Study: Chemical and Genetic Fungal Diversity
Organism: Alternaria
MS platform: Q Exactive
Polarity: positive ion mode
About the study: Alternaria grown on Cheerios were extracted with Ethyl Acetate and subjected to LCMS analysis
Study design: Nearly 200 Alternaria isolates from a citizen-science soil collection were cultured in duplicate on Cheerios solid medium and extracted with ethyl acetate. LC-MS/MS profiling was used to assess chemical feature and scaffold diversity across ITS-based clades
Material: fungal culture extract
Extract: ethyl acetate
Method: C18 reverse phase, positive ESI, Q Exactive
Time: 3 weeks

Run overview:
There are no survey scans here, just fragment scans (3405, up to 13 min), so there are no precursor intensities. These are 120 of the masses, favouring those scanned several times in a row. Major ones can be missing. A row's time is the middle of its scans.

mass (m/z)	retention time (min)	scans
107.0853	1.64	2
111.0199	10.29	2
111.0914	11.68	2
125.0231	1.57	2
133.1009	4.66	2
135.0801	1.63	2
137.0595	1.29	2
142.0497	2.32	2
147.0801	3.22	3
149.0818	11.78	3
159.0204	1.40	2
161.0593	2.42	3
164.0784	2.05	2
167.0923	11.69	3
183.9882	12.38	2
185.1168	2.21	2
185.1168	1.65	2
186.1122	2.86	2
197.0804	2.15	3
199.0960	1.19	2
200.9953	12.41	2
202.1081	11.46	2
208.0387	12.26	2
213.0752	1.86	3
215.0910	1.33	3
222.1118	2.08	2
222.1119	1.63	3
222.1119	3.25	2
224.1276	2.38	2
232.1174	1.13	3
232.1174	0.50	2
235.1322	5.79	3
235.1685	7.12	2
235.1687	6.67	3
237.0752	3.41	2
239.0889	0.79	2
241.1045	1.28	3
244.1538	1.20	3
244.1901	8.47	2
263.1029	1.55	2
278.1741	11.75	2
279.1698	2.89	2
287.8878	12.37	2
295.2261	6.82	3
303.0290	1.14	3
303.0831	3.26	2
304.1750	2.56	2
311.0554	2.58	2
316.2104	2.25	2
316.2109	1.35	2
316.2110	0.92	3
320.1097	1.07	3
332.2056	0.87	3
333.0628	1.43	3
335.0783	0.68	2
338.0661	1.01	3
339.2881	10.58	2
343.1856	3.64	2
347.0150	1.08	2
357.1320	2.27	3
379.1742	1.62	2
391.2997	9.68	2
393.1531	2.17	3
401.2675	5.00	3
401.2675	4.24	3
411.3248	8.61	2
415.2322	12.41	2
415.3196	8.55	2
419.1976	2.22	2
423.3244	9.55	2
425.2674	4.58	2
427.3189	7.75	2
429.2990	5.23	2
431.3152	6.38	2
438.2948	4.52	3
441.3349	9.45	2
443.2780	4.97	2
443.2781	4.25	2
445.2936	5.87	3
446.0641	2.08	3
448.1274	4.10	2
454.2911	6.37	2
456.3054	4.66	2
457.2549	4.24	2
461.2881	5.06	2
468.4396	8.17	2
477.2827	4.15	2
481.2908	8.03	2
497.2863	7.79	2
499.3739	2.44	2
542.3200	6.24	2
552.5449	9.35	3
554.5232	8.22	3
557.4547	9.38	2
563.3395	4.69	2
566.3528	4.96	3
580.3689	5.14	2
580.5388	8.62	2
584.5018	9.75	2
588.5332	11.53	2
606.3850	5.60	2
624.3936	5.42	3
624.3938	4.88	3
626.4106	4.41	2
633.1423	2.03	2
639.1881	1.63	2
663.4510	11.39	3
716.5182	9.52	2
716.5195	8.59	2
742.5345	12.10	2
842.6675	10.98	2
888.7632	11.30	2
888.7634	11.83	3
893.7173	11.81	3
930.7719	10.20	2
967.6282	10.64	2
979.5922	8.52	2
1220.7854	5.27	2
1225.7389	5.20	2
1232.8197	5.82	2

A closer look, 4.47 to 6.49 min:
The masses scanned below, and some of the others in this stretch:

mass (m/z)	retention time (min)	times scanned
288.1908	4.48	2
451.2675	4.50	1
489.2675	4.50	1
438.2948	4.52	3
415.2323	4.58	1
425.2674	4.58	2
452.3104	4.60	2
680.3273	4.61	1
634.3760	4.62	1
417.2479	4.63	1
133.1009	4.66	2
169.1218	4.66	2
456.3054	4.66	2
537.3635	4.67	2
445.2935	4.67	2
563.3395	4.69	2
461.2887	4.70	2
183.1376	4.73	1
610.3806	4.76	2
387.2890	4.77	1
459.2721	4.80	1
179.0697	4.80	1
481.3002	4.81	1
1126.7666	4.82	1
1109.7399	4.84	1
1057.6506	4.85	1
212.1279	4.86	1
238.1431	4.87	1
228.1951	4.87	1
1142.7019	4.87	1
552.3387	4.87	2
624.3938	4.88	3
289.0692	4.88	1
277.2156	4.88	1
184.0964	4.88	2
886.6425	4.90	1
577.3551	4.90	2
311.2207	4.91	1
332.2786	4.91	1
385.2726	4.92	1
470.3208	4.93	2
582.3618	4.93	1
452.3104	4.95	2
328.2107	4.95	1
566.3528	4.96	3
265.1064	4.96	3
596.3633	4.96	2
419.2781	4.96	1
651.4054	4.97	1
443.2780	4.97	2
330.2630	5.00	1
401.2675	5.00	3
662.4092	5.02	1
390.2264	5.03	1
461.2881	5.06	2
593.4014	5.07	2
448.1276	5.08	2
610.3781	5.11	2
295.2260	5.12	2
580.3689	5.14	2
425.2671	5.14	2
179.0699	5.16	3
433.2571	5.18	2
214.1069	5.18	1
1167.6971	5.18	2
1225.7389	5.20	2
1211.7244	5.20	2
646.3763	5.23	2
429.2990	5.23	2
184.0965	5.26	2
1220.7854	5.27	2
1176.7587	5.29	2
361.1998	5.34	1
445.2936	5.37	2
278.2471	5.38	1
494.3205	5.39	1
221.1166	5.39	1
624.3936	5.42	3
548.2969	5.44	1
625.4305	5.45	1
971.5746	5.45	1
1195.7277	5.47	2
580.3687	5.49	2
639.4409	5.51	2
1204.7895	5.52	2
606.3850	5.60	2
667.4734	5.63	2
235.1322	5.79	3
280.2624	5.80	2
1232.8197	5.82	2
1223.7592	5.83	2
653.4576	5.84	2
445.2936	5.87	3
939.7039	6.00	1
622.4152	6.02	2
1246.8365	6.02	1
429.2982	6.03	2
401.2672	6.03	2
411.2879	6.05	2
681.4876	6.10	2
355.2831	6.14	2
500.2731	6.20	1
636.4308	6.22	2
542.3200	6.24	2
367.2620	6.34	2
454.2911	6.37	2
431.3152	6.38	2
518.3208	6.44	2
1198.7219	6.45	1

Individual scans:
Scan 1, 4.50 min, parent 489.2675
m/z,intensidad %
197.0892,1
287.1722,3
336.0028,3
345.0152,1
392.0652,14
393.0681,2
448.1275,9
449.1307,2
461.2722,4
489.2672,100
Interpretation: Ion formula probably C24H41O10+. This ion alone may not settle the call.

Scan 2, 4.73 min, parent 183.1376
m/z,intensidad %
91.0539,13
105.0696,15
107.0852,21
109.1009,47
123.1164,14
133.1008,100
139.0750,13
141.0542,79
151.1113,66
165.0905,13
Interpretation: Ion C11H19O2+, likely [M+H]+ of C11H18O2; structure open.
Assigned peaks:
- 91.0539 C7H7+
- 105.0696 C8H9+
- 107.0852 C8H11+
- 109.1009 C8H13+
- 123.1164 C9H15+
- 133.1008 C10H13+
- 139.0750 C8H11O2+
- 151.1113 C10H15O+

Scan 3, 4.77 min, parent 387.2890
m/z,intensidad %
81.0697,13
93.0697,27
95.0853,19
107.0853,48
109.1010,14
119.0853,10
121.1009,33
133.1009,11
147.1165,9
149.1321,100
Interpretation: Ion formula probably C25H39O3+.
Assigned peaks:
- 81.0697 C6H9+
- 93.0697 C7H9+
- 95.0853 C7H11+
- 107.0853 C8H11+
- 109.1010 C8H13+
- 119.0853 C9H11+
- 121.1009 C9H13+
- 133.1009 C10H13+
- 147.1165 C11H15+
- 149.1321 C11H17+

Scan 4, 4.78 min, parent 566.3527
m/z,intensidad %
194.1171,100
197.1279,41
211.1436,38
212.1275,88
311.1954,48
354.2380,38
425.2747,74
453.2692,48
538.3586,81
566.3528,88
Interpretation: Ion C28H48N5O7+, likely [M+H]+ of C28H47N5O7; structure open. Likely class: Peptidomimetics.
Possible structures for C28H47N5O7 [M+H]+ (probability):
- CCC(C)C1NC(=O)C2CCCN2C(=O)C(CC(C)C)OC(=O)CCNC(=O)C(C)NC(=O)C(C(C)C)NC1=O (43%)
- CCC(C)C1NC(=O)C2CCCN2C(=O)C(C(C)CC)OC(=O)CCNC(=O)C(C)NC(=O)C(C(C)C)NC1=O (5%)
- none of these (52%)
Assigned peaks:
- 194.1171 C11H16NO2+
- 197.1279 C10H17N2O2+
- 211.1436 C11H19N2O2+
- 212.1275 C11H18NO3+
- 311.1954 C16H27N2O4+
- 354.2380 C18H32N3O4+
- 425.2747 C21H37N4O5+
- 453.2692 C22H37N4O6+
- 538.3586 C27H48N5O6+
- 566.3528 C28H48N5O7+ (precursor)

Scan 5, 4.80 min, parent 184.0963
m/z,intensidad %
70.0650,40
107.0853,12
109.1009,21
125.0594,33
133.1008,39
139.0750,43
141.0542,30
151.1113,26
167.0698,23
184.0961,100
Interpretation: Composition C9H14NO3+; not identified further.
Assigned peaks:
- 70.0650 C4H8N+
- 107.0853 C8H11+
- 109.1009 C8H13+
- 125.0594 C7H9O2+
- 139.0750 C8H11O2+
- 141.0542 C7H9O3+
- 167.0698 C9H11O3+
- 184.0961 C9H14NO3+ (precursor)

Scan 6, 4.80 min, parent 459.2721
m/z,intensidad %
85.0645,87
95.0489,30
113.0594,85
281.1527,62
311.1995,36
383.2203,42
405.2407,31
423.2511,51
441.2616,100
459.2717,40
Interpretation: Composition C27H39O6+; not identified further.
Assigned peaks:
- 85.0645 C5H9O+
- 95.0489 C6H7O+
- 113.0594 C6H9O2+
- 281.1527 C19H21O2+
- 311.1995 C21H27O2+
- 383.2203 C24H31O4+
- 405.2407 C27H33O3+
- 423.2511 C27H35O4+
- 441.2616 C27H37O5+
- 459.2717 C27H39O6+ (precursor)

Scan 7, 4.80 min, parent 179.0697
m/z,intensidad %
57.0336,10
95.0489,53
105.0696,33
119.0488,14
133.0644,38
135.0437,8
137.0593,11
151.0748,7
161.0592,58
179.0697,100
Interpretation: Ion C10H11O3+, likely [M+H]+ of C10H10O3; structure open.
Assigned peaks:
- 57.0336 C3H5O+
- 95.0489 C6H7O+
- 105.0696 C8H9+
- 119.0488 C8H7O+
- 133.0644 C9H9O+
- 135.0437 C8H7O2+
- 137.0593 C8H9O2+
- 151.0748 C9H11O2+
- 161.0592 C10H9O2+
- 179.0697 C10H11O3+ (precursor)

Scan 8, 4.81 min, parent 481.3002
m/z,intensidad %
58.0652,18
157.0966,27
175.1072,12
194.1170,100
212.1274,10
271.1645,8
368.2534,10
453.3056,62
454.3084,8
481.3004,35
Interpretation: Ion C24H41N4O6+, likely [M+H]+ of C24H40N4O6; structure open. Likely class: Peptidomimetics.
Assigned peaks:
- 58.0652 C3H8N+
- 157.0966 C7H13N2O2+
- 175.1072 C7H15N2O3+
- 194.1170 C11H16NO2+
- 212.1274 C11H18NO3+
- 271.1645 C13H23N2O4+
- 368.2534 C19H34N3O4+
- 453.3056 C23H41N4O5+
- 481.3004 C24H41N4O6+ (precursor)

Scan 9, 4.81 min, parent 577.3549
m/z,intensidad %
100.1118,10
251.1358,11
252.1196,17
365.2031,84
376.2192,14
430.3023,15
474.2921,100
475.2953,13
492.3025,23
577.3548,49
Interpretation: Ion C28H50N4NaO7+, likely [M+Na]+ of C28H50N4O7; structure open.
Assigned peaks:
- 100.1118 C6H14N+
- 251.1358 C11H20N2NaO3+
- 252.1196 C11H19NNaO4+
- 376.2192 C18H31N3NaO4+
- 430.3023 C23H41N3NaO3+
- 474.2921 C24H41N3NaO5+
- 492.3025 C24H43N3NaO6+
- 577.3548 C28H50N4NaO7+ (precursor)

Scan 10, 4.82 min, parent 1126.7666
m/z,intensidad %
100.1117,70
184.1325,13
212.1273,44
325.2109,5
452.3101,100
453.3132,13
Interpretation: Composition C56H104N9O14+; not identified further. This ion alone may not settle the call.
Assigned peaks:
- 100.1117 C6H14N+
- 184.1325 C10H18NO2+
- 212.1273 C11H18NO3+
- 325.2109 C17H29N2O4+
- 452.3101 C24H42N3O5+

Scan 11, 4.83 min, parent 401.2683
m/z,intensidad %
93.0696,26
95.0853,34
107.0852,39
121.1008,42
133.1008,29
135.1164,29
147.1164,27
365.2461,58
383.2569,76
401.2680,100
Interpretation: Composition C25H37O4+; not identified further.
Assigned peaks:
- 93.0696 C7H9+
- 95.0853 C7H11+
- 107.0852 C8H11+
- 121.1008 C9H13+
- 133.1008 C10H13+
- 135.1164 C10H15+
- 147.1164 C11H15+
- 365.2461 C25H33O2+
- 383.2569 C25H35O3+
- 401.2680 C25H37O4+ (precursor)

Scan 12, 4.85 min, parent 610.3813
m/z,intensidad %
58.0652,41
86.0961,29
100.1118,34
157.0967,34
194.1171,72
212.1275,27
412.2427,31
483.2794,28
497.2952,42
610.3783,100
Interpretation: Ion C30H52N5O8+, likely [M+H]+ of C30H51N5O8; structure open. Likely class: Peptidomimetics.
Assigned peaks:
- 58.0652 C3H8N+
- 86.0961 C5H12N+
- 100.1118 C6H14N+
- 157.0967 C7H13N2O2+
- 194.1171 C11H16NO2+
- 212.1275 C11H18NO3+
- 412.2427 C20H34N3O6+
- 483.2794 C23H39N4O7+
- 497.2952 C24H41N4O7+
- 610.3783 C30H52N5O8+ (precursor)

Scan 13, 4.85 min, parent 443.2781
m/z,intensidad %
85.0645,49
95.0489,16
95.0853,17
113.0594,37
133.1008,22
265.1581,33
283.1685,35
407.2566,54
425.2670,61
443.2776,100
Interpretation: Composition C27H39O5+; not identified further.
Assigned peaks:
- 85.0645 C5H9O+
- 95.0489 C6H7O+
- 95.0853 C7H11+
- 113.0594 C6H9O2+
- 133.1008 C10H13+
- 265.1581 C19H21O+
- 283.1685 C19H23O2+
- 407.2566 C27H35O3+
- 425.2670 C27H37O4+
- 443.2776 C27H39O5+ (precursor)

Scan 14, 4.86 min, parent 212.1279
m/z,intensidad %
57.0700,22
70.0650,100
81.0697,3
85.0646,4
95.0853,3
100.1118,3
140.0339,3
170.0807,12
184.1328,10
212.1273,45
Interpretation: Composition C11H18NO3+; not identified further. May be an in-source fragment.
Assigned peaks:
- 57.0700 C4H9+
- 70.0650 C4H8N+
- 170.0807 C8H12NO3+
- 184.1328 C10H18NO2+
- 212.1273 C11H18NO3+ (precursor)

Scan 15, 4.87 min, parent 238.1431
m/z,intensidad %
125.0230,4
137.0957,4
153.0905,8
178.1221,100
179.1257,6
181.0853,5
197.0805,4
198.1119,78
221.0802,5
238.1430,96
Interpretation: Composition C13H20NO3+; not identified further.
Assigned peaks:
- 153.0905 C9H13O2+
- 178.1221 C11H16NO+
- 181.0853 C10H13O3+
- 198.1119 C10H16NO3+
- 238.1430 C13H20NO3+ (precursor)

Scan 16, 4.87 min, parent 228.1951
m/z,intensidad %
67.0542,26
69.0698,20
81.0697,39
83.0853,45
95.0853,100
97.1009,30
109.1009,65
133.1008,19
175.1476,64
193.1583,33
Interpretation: Composition C13H26NO2+; not identified further. Likely class: Fatty Acyls.
Assigned peaks:
- 67.0542 C5H7+
- 69.0698 C5H9+
- 81.0697 C6H9+
- 83.0853 C6H11+
- 95.0853 C7H11+
- 97.1009 C7H13+
- 109.1009 C8H13+
- 133.1008 C10H13+
- 175.1476 C13H19+
- 193.1583 C13H21O+

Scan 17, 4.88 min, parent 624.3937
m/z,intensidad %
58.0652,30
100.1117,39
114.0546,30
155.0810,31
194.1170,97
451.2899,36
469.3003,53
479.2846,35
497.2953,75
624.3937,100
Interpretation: Ion C31H54N5O8+, likely [M+H]+ of C31H53N5O8; structure open. Likely class: Peptidomimetics.
Assigned peaks:
- 58.0652 C3H8N+
- 100.1117 C6H14N+
- 114.0546 C5H8NO2+
- 155.0810 C7H11N2O2+
- 194.1170 C11H16NO2+
- 451.2899 C23H39N4O5+
- 469.3003 C23H41N4O6+
- 479.2846 C24H39N4O6+
- 497.2953 C24H41N4O7+
- 624.3937 C31H54N5O8+ (precursor)

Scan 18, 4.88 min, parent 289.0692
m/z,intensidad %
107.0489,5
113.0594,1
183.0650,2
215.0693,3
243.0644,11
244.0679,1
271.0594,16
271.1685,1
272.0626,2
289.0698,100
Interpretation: Composition C15H13O6+; not identified further. May be an in-source fragment.
Assigned peaks:
- 107.0489 C7H7O+
- 215.0693 C13H11O3+
- 243.0644 C14H11O4+
- 271.0594 C15H11O5+
- 289.0698 C15H13O6+ (precursor)

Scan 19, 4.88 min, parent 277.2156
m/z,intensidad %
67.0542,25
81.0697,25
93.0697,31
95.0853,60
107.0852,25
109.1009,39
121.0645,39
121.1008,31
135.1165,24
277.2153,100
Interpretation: Composition C18H29O2+; not identified further.
Assigned peaks:
- 67.0542 C5H7+
- 81.0697 C6H9+
- 93.0697 C7H9+
- 95.0853 C7H11+
- 107.0852 C8H11+
- 109.1009 C8H13+
- 121.0645 C8H9O+
- 121.1008 C9H13+
- 135.1165 C10H15+
- 277.2153 C18H29O2+ (precursor)

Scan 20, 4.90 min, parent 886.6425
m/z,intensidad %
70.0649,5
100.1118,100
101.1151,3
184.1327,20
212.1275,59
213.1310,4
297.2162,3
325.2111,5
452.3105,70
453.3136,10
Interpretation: By mass alone: 100.1118 C6H14N+, 70.0649 C4H8N+. No formula scored well. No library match.

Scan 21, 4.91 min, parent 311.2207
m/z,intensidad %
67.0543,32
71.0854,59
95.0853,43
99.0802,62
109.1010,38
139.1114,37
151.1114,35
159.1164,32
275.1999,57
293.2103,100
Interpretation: Composition C18H31O4+; not identified further.
Assigned peaks:
- 67.0543 C5H7+
- 71.0854 C5H11+
- 95.0853 C7H11+
- 99.0802 C6H11O+
- 109.1010 C8H13+
- 139.1114 C9H15O+
- 151.1114 C10H15O+
- 159.1164 C12H15+
- 275.1999 C18H27O2+
- 293.2103 C18H29O3+

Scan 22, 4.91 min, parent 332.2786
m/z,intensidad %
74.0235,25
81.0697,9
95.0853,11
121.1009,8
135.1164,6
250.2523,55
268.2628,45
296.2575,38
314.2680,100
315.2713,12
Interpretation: Ion C18H38NO4+, likely [M+H]+ of C18H37NO4; structure open. Likely class: Fatty Acyls.
Possible structures for C18H37NO4 [M+H]+ (probability):
- Simplifungin, CCCCCCC(O)CCCCCCCCC(O)C(N)C(=O)O (10%)
- CCCCCCCCCCCCCC(O)CC(O)C(N)C(=O)O (in silico) (3%)
- none of these (87%)
Assigned peaks:
- 74.0235 C2H4NO2+
- 81.0697 C6H9+
- 95.0853 C7H11+
- 121.1009 C9H13+
- 135.1164 C10H15+
- 250.2523 C17H32N+
- 268.2628 C17H34NO+
- 296.2575 C18H34NO2+
- 314.2680 C18H36NO3+

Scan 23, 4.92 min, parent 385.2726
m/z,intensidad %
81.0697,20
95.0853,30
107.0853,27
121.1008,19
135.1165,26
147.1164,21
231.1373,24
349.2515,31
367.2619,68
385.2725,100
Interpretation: Composition C25H37O3+; not identified further.
Assigned peaks:
- 81.0697 C6H9+
- 95.0853 C7H11+
- 107.0853 C8H11+
- 121.1008 C9H13+
- 135.1165 C10H15+
- 147.1164 C11H15+
- 231.1373 C15H19O2+
- 349.2515 C25H33O+
- 367.2619 C25H35O2+
- 385.2725 C25H37O3+ (precursor)

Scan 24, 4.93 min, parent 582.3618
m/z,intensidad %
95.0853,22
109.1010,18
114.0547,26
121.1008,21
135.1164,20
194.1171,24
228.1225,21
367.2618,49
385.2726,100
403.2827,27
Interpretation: Composition C31H52NO9+; not identified further.
Assigned peaks:
- 95.0853 C7H11+
- 109.1010 C8H13+
- 121.1008 C9H13+
- 135.1164 C10H15+
- 194.1171 C11H16NO2+
- 228.1225 C11H18NO4+
- 385.2726 C25H37O3+
- 403.2827 C25H39O4+

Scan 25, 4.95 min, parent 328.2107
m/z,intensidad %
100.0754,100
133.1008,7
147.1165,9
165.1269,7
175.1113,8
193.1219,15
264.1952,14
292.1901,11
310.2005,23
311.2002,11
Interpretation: Composition C17H30NO5+; not identified further.
Assigned peaks:
- 100.0754 C5H10NO+
- 133.1008 C10H13+
- 147.1165 C11H15+
- 165.1269 C11H17O+
- 175.1113 C12H15O+
- 193.1219 C12H17O2+
- 264.1952 C16H26NO2+
- 292.1901 C17H26NO3+
- 310.2005 C17H28NO4+

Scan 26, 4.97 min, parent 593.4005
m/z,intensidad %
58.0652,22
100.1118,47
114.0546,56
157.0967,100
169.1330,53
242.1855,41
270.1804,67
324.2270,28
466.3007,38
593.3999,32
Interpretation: Ion C30H53N6O6+, likely [M+H]+ of C30H52N6O6; structure open.
Assigned peaks:
- 58.0652 C3H8N+
- 100.1118 C6H14N+
- 114.0546 C5H8NO2+
- 157.0967 C7H13N2O2+
- 169.1330 C9H17N2O+
- 242.1855 C12H24N3O2+
- 270.1804 C13H24N3O3+
- 324.2270 C17H30N3O3+
- 466.3007 C23H40N5O5+
- 593.3999 C30H53N6O6+ (precursor)

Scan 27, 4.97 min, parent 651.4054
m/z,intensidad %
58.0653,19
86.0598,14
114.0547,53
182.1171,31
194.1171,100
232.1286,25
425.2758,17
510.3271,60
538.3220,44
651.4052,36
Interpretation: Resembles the [M+H]+ spectrum of Destruxin B (CCC(C)C1NC(=O)C2CCCN2C(=O)C(CC(C)C)OC(=O)CCNC(=O)C(C)N(C)C(=O)C(C(C)C)N(C)C1=O, m/z 594.3861); the precursor differs by +C2H3NO. That gives C32H54N6O8 ([M+H]+). The link is tentative.
Assigned peaks:
- 58.0653 C3H8N+
- 86.0598 C4H8NO+
- 114.0547 C5H8NO2+
- 182.1171 C10H16NO2+
- 194.1171 C11H16NO2+
- 232.1286 C9H18N3O4+
- 510.3271 C25H44N5O6+
- 538.3220 C26H44N5O7+
- 651.4052 C32H55N6O8+ (precursor)

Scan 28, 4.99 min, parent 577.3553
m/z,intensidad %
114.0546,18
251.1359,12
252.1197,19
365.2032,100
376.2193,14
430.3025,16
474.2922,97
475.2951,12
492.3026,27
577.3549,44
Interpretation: Ion C28H50N4NaO7+, likely [M+Na]+ of C28H50N4O7; structure open.
Assigned peaks:
- 114.0546 C5H8NO2+
- 251.1359 C11H20N2NaO3+
- 252.1197 C11H19NNaO4+
- 376.2193 C18H31N3NaO4+
- 430.3025 C23H41N3NaO3+
- 474.2922 C24H41N3NaO5+
- 492.3026 C24H43N3NaO6+
- 577.3549 C28H50N4NaO7+ (precursor)

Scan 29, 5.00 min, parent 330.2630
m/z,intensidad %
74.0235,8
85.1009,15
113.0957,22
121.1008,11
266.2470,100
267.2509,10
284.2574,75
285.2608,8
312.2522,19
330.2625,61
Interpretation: Ion C18H36NO4+, likely [M+H]+ of C18H35NO4; structure open.
Possible structures for C18H35NO4 [M+H]+ (probability):
- 2-aminooctadecanedioic acid, NC(CCCCCCCCCCCCCCCC(=O)O)C(=O)O (19%)
- none of these (81%)
Assigned peaks:
- 74.0235 C2H4NO2+
- 85.1009 C6H13+
- 113.0957 C7H13O+
- 121.1008 C9H13+
- 266.2470 C17H32NO+
- 284.2574 C17H34NO2+
- 312.2522 C18H34NO3+
- 330.2625 C18H36NO4+ (precursor)

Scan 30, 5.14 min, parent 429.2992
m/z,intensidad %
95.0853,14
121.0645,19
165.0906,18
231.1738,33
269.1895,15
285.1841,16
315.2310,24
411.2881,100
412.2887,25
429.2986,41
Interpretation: Composition C27H41O4+; not identified further.
Assigned peaks:
- 95.0853 C7H11+
- 121.0645 C8H9O+
- 165.0906 C10H13O2+
- 231.1738 C16H23O+
- 269.1895 C19H25O+
- 285.1841 C19H25O2+
- 315.2310 C21H31O2+
- 411.2881 C27H39O3+
- 429.2986 C27H41O4+ (precursor)

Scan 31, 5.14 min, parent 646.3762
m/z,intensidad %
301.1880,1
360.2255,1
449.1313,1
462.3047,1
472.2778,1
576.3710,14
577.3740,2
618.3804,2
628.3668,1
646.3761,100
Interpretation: Ion C31H53N5NaO8+, likely [M+Na]+ of C31H53N5O8; structure open. Likely class: Peptidomimetics.
Assigned peaks:
- 301.1880 C16H26N2NaO2+
- 360.2255 C18H31N3NaO3+
- 576.3710 C28H51N5NaO6+
- 618.3804 C30H53N5NaO7+
- 628.3668 C31H51N5NaO7+
- 646.3761 C31H53N5NaO8+ (precursor)

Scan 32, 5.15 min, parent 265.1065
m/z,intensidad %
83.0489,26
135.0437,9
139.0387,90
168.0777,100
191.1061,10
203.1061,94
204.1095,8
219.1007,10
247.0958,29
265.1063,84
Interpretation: Composition C14H17O5+; not identified further.
Assigned peaks:
- 83.0489 C5H7O+
- 135.0437 C8H7O2+
- 139.0387 C7H7O3+
- 168.0777 C9H12O3+•
- 191.1061 C12H15O2+
- 203.1061 C13H15O2+
- 219.1007 C13H15O3+
- 247.0958 C14H15O4+
- 265.1063 C14H17O5+ (precursor)

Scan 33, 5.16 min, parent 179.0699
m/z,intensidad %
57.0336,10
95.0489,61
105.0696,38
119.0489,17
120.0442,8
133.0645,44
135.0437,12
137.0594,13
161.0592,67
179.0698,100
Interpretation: Ion C10H11O3+, likely [M+H]+ of C10H10O3; structure open.
Assigned peaks:
- 57.0336 C3H5O+
- 95.0489 C6H7O+
- 105.0696 C8H9+
- 119.0489 C8H7O+
- 133.0645 C9H9O+
- 135.0437 C8H7O2+
- 137.0594 C8H9O2+
- 161.0592 C10H9O2+
- 179.0698 C10H11O3+ (precursor)

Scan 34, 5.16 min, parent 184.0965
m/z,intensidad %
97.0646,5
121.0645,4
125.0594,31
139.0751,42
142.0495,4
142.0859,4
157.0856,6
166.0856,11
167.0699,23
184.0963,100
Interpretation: Composition C9H14NO3+; not identified further.
Assigned peaks:
- 97.0646 C6H9O+
- 121.0645 C8H9O+
- 125.0594 C7H9O2+
- 139.0751 C8H11O2+
- 142.0495 C6H8NO3+
- 142.0859 C7H12NO2+
- 157.0856 C8H13O3+
- 166.0856 C9H12NO2+
- 167.0699 C9H11O3+
- 184.0963 C9H14NO3+ (precursor)

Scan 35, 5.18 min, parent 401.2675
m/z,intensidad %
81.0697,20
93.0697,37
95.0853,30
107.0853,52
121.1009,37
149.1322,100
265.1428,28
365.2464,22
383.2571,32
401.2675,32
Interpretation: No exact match. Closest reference: terpestacin, CC1=CCC2(C)C(=O)C(O)=C(C(C)CO)C2CC=C(C)C(O)CCC(C)=CCC1 ([M+H-H2O]+ 385.2737), shifted by +15.9949 (+O). Ion formula C25H37O4+. Most simply an extra oxygen (hydroxylated or oxidized form), position undetermined. The link is tentative.
Assigned peaks:
- 81.0697 C6H9+
- 93.0697 C7H9+
- 95.0853 C7H11+
- 107.0853 C8H11+
- 121.1009 C9H13+
- 149.1322 C11H17+
- 365.2464 C25H33O2+
- 383.2571 C25H35O3+
- 401.2675 C25H37O4+ (precursor)

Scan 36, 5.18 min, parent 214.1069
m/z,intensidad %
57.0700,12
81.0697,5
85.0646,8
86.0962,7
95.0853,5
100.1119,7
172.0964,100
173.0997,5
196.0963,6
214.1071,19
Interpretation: Composition C10H16NO4+; not identified further.
Assigned peaks:
- 57.0700 C4H9+
- 81.0697 C6H9+
- 85.0646 C5H9O+
- 86.0962 C5H12N+
- 95.0853 C7H11+
- 100.1119 C6H14N+
- 172.0964 C8H14NO3+
- 196.0963 C10H14NO3+
- 214.1071 C10H16NO4+ (precursor)

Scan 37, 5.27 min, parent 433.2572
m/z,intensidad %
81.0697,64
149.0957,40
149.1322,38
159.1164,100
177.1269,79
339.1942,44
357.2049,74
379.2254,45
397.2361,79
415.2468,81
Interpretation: Composition C25H37O6+; not identified further.
Assigned peaks:
- 81.0697 C6H9+
- 149.0957 C10H13O+
- 149.1322 C11H17+
- 159.1164 C12H15+
- 177.1269 C12H17O+
- 339.1942 C22H27O3+
- 357.2049 C22H29O4+
- 379.2254 C25H31O3+
- 397.2361 C25H33O4+
- 415.2468 C25H35O5+

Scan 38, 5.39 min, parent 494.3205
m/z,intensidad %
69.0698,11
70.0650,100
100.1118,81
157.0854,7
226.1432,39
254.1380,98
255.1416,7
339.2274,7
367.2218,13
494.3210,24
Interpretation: By mass alone: 157.0854 C8H13O3+, 100.1118 C6H14N+, 70.0650 C4H8N+, 69.0698 C5H9+. Candidate ion formulas, none certain: C26H44N3O6+, score 0.40. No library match.

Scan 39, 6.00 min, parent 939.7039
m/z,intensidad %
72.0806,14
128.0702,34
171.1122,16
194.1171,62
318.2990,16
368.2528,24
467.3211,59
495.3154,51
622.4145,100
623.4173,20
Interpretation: By mass alone: 171.1122 C8H15N2O2+, 128.0702 C6H10NO2+, 72.0806 C4H10N+. No formula scored well. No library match.

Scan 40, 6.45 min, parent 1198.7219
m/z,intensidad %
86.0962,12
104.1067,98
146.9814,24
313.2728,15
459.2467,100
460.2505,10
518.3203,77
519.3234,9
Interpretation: By mass alone: 104.1067 C5H14NO+, 86.0962 C5H12N+. No formula scored well. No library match.

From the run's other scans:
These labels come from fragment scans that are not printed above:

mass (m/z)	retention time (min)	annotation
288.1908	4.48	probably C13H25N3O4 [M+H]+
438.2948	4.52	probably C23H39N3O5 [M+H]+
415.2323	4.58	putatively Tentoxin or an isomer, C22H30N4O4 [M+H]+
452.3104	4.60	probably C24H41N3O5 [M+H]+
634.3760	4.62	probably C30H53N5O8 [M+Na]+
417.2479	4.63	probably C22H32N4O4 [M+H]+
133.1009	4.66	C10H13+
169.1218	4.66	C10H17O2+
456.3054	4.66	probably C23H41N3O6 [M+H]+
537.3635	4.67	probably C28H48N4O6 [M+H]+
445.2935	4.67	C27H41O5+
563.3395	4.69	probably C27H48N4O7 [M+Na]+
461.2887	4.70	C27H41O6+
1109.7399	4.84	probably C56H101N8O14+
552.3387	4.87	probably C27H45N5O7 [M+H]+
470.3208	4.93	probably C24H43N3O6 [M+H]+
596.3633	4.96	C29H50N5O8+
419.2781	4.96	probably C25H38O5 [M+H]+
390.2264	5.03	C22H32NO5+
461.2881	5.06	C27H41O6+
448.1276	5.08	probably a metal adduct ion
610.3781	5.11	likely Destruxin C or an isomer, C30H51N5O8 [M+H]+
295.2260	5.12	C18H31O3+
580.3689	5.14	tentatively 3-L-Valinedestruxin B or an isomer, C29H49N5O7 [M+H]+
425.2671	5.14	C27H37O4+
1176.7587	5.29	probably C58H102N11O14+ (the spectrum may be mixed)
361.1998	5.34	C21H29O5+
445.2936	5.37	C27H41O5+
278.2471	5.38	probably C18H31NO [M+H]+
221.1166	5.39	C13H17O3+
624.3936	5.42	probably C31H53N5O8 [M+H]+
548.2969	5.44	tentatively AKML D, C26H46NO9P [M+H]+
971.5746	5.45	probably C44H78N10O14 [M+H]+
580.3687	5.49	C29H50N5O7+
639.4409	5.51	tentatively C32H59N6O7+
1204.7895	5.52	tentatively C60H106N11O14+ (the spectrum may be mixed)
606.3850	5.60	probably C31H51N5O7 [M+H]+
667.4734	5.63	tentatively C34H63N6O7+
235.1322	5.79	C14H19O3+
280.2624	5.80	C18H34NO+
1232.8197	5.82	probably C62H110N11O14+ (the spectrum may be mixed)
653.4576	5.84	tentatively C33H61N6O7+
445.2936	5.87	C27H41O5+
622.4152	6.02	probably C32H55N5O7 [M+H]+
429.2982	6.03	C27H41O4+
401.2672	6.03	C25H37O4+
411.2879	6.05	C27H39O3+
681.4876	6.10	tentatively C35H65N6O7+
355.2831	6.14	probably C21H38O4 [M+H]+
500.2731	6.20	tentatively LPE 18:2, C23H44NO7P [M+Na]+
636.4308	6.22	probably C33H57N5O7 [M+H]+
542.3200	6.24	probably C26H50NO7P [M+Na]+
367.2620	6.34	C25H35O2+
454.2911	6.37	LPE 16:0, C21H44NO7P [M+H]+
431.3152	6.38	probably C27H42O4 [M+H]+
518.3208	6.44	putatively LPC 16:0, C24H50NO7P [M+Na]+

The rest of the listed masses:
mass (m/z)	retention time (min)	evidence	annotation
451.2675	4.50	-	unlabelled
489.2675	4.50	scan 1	tentatively C24H41O10+
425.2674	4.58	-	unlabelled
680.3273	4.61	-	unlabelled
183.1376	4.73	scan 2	probably C11H18O2 [M+H]+
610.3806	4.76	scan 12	probably C30H51N5O8 [M+H]+
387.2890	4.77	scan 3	tentatively C25H39O3+
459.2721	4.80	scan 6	C27H39O6+
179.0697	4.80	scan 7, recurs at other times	probably C10H10O3 [M+H]+ (perhaps background, or a peak's tail)
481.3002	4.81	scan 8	probably C24H40N4O6 [M+H]+
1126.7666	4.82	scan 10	probably C56H104N9O14+
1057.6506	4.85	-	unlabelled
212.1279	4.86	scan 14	C11H18NO3+
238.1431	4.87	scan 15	C13H20NO3+
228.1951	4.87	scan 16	C13H26NO2+
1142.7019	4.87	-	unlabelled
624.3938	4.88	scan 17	probably C31H53N5O8 [M+H]+
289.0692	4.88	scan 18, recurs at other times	C15H13O6+ (perhaps background, or a peak's tail)
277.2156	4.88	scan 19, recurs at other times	C18H29O2+ (perhaps background, or a peak's tail)
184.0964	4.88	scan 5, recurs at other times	C9H14NO3+ (perhaps background, or a peak's tail)
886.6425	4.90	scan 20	unlabelled
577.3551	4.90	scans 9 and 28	probably C28H50N4O7 [M+Na]+
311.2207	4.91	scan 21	C18H31O4+
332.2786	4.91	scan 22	probably C18H37NO4 [M+H]+
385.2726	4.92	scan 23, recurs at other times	C25H37O3+ (perhaps background, or a peak's tail)
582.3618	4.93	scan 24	C31H52NO9+
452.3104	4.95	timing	probably [M+H-H2O]+ of the molecule that gives 470.3208 (C24H43N3O6)
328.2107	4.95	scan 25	C17H30NO5+
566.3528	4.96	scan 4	probably C28H47N5O7 [M+H]+
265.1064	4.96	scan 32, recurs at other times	C14H17O5+ (perhaps background, or a peak's tail)
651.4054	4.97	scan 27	probably C32H54N6O8 [M+H]+
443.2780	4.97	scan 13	C27H39O5+
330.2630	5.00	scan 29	probably C18H35NO4 [M+H]+
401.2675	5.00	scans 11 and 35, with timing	probably [M+H-H2O]+ of the molecule that gives 419.2781 (C25H38O5)
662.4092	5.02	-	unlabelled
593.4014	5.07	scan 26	probably C30H52N6O6 [M+H]+
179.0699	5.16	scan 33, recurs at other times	probably C10H10O3 [M+H]+ (perhaps background, or a peak's tail)
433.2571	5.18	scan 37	C25H37O6+
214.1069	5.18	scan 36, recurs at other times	C10H16NO4+ (perhaps background, or a peak's tail)
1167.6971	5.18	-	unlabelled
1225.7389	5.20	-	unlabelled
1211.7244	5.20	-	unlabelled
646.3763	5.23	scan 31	probably C31H53N5O8 [M+Na]+
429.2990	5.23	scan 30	C27H41O4+
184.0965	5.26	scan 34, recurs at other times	C9H14NO3+ (perhaps background, or a peak's tail)
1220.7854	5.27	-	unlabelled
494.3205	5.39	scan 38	unlabelled
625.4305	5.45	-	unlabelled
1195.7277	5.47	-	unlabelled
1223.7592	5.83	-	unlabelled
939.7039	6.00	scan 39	unlabelled
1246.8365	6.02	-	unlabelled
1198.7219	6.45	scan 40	unlabelled

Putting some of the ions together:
- At 4.93 min, 2 masses probably come from one molecule, C24H43N3O6: 470.3208 [M+H]+ and 452.3104 [M+H-H2O]+.
- At 4.96 min, 2 masses probably come from one molecule, C25H38O5: 419.2781 [M+H]+ and 401.2675 [M+H-H2O]+.